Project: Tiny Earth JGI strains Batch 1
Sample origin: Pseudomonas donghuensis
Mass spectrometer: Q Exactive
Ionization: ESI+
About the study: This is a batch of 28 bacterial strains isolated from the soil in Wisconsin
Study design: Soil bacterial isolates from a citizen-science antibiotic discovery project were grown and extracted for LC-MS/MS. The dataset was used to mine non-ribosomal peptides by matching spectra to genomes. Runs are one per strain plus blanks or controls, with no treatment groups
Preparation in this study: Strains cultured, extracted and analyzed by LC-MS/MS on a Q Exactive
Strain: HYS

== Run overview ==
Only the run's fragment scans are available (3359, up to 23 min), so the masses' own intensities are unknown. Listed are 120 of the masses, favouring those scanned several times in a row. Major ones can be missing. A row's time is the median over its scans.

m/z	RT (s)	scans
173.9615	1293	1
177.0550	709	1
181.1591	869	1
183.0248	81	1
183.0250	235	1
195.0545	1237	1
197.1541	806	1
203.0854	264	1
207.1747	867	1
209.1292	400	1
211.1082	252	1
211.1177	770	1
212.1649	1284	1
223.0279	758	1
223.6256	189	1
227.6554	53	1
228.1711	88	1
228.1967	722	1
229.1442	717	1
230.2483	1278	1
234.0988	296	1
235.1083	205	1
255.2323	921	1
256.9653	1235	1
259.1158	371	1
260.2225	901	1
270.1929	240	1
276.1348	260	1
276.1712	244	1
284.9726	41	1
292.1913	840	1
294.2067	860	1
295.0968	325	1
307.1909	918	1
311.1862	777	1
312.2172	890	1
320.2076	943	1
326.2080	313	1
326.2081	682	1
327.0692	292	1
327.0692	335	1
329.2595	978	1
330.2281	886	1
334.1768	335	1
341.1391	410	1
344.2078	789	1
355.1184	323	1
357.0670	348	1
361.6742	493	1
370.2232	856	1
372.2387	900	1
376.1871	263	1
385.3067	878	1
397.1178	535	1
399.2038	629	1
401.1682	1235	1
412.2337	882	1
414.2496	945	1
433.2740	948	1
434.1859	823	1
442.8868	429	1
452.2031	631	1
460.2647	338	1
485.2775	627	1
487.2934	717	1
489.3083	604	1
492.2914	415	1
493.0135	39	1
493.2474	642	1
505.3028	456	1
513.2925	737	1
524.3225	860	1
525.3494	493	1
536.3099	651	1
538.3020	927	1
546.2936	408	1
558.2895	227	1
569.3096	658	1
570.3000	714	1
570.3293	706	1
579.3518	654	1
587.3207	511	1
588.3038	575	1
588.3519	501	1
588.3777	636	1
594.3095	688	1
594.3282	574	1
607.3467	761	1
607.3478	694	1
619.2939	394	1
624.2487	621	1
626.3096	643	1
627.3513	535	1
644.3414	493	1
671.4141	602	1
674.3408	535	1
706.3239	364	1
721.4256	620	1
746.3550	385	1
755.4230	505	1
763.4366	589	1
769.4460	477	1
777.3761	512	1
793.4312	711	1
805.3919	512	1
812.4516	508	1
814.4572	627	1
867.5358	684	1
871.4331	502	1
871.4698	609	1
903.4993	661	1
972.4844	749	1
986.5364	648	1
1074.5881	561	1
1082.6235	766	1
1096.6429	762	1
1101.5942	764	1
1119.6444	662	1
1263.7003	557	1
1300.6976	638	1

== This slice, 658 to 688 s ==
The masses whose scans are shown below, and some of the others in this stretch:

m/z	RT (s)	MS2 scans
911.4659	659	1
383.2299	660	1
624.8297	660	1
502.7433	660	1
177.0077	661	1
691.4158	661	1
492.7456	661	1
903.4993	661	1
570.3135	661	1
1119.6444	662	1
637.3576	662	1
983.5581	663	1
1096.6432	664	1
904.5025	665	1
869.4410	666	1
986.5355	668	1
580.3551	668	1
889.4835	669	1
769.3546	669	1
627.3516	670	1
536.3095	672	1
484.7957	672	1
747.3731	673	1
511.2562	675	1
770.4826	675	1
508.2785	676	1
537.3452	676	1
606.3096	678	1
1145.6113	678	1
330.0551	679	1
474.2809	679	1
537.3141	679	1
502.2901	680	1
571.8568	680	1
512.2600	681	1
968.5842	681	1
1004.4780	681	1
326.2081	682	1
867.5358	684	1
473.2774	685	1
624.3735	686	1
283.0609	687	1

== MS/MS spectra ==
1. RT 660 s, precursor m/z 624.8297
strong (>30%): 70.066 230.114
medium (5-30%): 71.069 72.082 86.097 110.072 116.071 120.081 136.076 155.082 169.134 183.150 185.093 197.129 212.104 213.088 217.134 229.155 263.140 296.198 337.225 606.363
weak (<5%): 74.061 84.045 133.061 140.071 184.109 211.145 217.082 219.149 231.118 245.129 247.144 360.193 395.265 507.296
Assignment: Low-mass fragments fit 169.134 C9H17N2O+, 155.082 C7H11N2O2+, 136.076 C8H10NO+, 116.071 C5H10NO2+, 86.097 C5H12N+. No formula scored well. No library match.

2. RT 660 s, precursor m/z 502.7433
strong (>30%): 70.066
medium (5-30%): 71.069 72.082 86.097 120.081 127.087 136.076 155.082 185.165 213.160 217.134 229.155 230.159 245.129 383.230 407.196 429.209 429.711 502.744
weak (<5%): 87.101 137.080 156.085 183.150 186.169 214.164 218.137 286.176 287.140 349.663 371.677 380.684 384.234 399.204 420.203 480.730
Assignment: Low-mass fragments fit 155.082 C7H11N2O2+, 136.076 C8H10NO+, 127.087 C6H11N2O+, 120.081 C8H10N+, 86.097 C5H12N+. Commonly read as 136.076 (tyrosine immonium), 120.081 (phenylalanine immonium), 86.097 (leucine or isoleucine immonium), though other structures fit. No formula scored well. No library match.

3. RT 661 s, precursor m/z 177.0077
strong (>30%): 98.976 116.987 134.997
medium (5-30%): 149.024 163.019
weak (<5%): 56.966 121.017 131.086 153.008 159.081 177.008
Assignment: Likely calcium adduct ion: CaC4H9O5+.

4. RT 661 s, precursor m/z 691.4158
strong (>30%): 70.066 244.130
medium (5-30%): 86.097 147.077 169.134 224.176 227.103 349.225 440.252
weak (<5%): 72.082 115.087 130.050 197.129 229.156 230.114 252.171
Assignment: Low-mass fragments fit 169.134 C9H17N2O+, 147.077 C5H11N2O3+. No formula scored well. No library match.

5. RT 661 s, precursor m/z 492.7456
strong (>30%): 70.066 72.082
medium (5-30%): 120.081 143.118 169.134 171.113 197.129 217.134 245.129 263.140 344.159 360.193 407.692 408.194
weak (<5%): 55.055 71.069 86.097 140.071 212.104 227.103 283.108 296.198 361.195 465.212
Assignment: Low-mass fragments fit 171.113 C8H15N2O2+, 169.134 C9H17N2O+, 143.118 C7H15N2O+, 120.081 C8H10N+. Commonly read as 120.081 (phenylalanine immonium), though other structures fit. No formula scored well. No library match.

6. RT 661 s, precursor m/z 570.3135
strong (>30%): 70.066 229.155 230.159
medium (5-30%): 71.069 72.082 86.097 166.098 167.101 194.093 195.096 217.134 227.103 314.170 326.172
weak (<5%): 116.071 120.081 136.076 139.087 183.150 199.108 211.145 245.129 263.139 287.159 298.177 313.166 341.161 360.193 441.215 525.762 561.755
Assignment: Ion formula probably C29H41N6O6+. The selected precursor is its M+1 isotope peak.

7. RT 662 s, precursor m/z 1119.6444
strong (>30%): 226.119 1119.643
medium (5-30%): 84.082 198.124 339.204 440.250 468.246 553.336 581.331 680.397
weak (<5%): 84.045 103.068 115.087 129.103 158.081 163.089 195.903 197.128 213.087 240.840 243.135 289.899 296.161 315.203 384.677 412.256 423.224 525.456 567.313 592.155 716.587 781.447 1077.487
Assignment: Low-mass fragments fit 158.081 C7H12NO3+, 129.103 C6H13N2O+, 115.087 C5H11N2O+, 84.082 C5H10N+. Commonly read as 84.082 (lysine or pipecolate immonium), though other structures fit. No formula scored well. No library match.

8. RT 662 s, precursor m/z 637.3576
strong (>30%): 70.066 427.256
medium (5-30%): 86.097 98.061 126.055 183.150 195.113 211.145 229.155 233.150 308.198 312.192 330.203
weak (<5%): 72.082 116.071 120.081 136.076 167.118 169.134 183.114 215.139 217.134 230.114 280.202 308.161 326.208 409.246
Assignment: C30H49N6O9+; most likely C30H48N6O9 as [M+H]+. No structure assigned. Class: Polypeptides. This scan alone may not settle the call.
Possible structures for C30H48N6O9 [M+H]+ (probability): 6% CCC(C)C(NC(=O)C1CCCN1C(=O)C1CCCN1C(=O)C(NC(=O)C1CCC(=O)N1)C(C)C)C(=O)NC(C(=O)O)C(C)O (in silico) | 5% CC(C)CC(NC(=O)C1CCCN1C(=O)C1CCCN1C(=O)C(NC(=O)C1CCC(=O)N1)C(C)C)C(=O)NC(C(=O)O)C(C)O (in silico) | 89% something else

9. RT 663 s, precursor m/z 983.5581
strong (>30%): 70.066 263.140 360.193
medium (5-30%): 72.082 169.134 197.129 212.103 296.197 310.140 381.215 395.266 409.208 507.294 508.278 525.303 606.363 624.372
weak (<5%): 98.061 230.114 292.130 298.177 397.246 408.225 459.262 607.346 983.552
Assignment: Peaks explained: 360.193 C19H26N3O4+, 296.197 C15H26N3O3+, 263.140 C14H19N2O3+, 197.129 C10H17N2O2+, 169.134 C9H17N2O+, 70.066 C4H8N+. C48H75N10O12+; most likely C48H74N10O12 as [M+H]+. No structure assigned. Class: Polypeptides.

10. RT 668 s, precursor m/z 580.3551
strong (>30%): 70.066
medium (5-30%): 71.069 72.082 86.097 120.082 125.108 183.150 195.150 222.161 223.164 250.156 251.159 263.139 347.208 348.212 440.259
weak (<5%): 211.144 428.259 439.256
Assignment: Low-mass fragments fit 125.108 C7H13N2+, 120.082 C8H10N+, 86.097 C5H12N+. No formula scored well. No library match.

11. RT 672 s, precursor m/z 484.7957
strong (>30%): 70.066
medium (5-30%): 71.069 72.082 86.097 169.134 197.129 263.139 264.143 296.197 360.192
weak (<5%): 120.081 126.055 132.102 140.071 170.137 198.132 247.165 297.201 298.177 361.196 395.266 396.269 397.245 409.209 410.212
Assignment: Low-mass fragments fit 169.134 C9H17N2O+, 86.097 C5H12N+. No formula scored well. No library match.

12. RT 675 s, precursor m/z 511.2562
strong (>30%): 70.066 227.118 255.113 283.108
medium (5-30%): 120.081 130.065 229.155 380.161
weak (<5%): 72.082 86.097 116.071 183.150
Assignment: Fragment formulas: 255.113 C15H15N2O2+, 227.118 C14H15N2O+. C27H35N4O6+; most likely C27H34N4O6 as [M+H]+. No structure assigned.

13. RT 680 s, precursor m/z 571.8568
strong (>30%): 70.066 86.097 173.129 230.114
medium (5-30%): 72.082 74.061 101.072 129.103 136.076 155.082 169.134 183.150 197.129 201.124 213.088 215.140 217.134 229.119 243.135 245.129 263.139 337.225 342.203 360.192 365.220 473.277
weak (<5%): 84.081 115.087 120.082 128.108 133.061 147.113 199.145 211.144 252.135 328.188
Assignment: Low-mass fragments fit 173.129 C8H17N2O2+, 155.082 C7H11N2O2+, 136.076 C8H10NO+, 101.072 C4H9N2O+, 86.097 C5H12N+. Commonly read as 86.097 (leucine or isoleucine immonium), though other structures fit. No formula scored well. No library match.

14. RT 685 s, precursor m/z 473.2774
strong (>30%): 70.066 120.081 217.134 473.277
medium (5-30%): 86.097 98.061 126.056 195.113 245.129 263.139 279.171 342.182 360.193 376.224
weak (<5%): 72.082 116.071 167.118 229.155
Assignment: Fragments: 245.129 C14H17N2O2+, 217.134 C13H17N2O+, 120.081 C8H10N+, 70.066 C4H8N+. C25H37N4O5+; most likely C25H36N4O5 as [M+H]+. No structure assigned. Class: Polypeptides.
Possible structures for C25H36N4O5 [M+H]+ (probability): 16% CC(C)CC(NC(=O)C(Cc1ccccc1)NC(=O)C1CCCN1C(=O)C1CCCN1)C(=O)O (in silico) | 7% CCC(C)C(NC(=O)C(Cc1ccccc1)NC(=O)C1CCCN1C(=O)C1CCCN1)C(=O)O (in silico) | 77% something else

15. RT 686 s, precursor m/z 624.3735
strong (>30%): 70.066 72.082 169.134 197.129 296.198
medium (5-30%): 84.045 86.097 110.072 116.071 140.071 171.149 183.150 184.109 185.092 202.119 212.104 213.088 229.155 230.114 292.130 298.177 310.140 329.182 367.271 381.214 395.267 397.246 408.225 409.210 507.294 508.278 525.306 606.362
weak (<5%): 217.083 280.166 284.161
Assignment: Fragment formulas: 197.129 C10H17N2O2+, 169.134 C9H17N2O+, 70.066 C4H8N+. C29H50N7O8+; most likely C29H49N7O8 as [M+H]+. No structure assigned.
Possible structures for C29H49N7O8 [M+H]+ (probability): 13% CC(C)C1NC(=O)C(C(C)C)NC(=O)C(C(C)C)NC(=O)C2CCCN2C(=O)C(C(C)O)NC(=O)C(CCC(N)=O)NC1=O (in silico) | 87% something else

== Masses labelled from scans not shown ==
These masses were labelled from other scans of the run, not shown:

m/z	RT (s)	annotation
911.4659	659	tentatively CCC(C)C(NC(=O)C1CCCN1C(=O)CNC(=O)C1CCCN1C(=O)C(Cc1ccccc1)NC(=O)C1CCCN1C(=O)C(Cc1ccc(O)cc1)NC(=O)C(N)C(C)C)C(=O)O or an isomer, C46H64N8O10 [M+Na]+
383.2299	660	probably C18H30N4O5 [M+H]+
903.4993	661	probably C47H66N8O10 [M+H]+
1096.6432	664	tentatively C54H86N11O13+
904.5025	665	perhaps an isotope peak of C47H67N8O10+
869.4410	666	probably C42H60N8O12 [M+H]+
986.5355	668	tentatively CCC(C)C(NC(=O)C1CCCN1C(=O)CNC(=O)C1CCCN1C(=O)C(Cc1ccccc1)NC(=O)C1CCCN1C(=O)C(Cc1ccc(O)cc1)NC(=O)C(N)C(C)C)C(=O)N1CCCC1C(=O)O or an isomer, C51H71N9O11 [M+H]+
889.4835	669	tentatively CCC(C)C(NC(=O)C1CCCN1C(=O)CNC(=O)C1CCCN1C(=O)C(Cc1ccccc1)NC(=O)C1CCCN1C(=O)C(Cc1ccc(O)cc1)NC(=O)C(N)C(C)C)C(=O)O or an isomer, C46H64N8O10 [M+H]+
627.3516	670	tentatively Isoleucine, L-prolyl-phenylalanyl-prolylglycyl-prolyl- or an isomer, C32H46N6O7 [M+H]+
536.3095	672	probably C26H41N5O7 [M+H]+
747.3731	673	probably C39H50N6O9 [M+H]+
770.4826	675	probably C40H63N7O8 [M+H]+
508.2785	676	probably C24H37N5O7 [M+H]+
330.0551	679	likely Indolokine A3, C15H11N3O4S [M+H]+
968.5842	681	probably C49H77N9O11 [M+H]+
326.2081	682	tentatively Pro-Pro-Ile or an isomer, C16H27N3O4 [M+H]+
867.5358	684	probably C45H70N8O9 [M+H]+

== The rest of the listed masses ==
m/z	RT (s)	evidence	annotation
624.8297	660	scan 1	no label
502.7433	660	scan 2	no label
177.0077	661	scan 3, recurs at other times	probably a calcium adduct ion (perhaps background, or a peak's tail)
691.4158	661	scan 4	no label
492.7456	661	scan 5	no label
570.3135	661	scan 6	perhaps an isotope peak of C29H41N6O6+
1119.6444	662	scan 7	no label
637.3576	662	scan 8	probably C30H48N6O9 [M+H]+
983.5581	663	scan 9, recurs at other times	probably C48H74N10O12 [M+H]+ (perhaps background, or a peak's tail)
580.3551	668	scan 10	no label
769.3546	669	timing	probably [M+Na]+ of the molecule that gives 747.3731 (C39H50N6O9)
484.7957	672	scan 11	no label
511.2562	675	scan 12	probably C27H34N4O6 [M+H]+
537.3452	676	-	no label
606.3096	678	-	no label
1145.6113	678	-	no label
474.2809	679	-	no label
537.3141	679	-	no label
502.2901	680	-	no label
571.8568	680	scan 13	no label
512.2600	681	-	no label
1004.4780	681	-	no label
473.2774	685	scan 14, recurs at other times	probably C25H36N4O5 [M+H]+ (perhaps background, or a peak's tail)
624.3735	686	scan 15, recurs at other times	probably C29H49N7O8 [M+H]+ (perhaps background, or a peak's tail)
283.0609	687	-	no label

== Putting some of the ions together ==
- At 673 s, 2 masses probably come from one molecule, C39H50N6O9: 747.3731 [M+H]+ and 769.3546 [M+Na]+.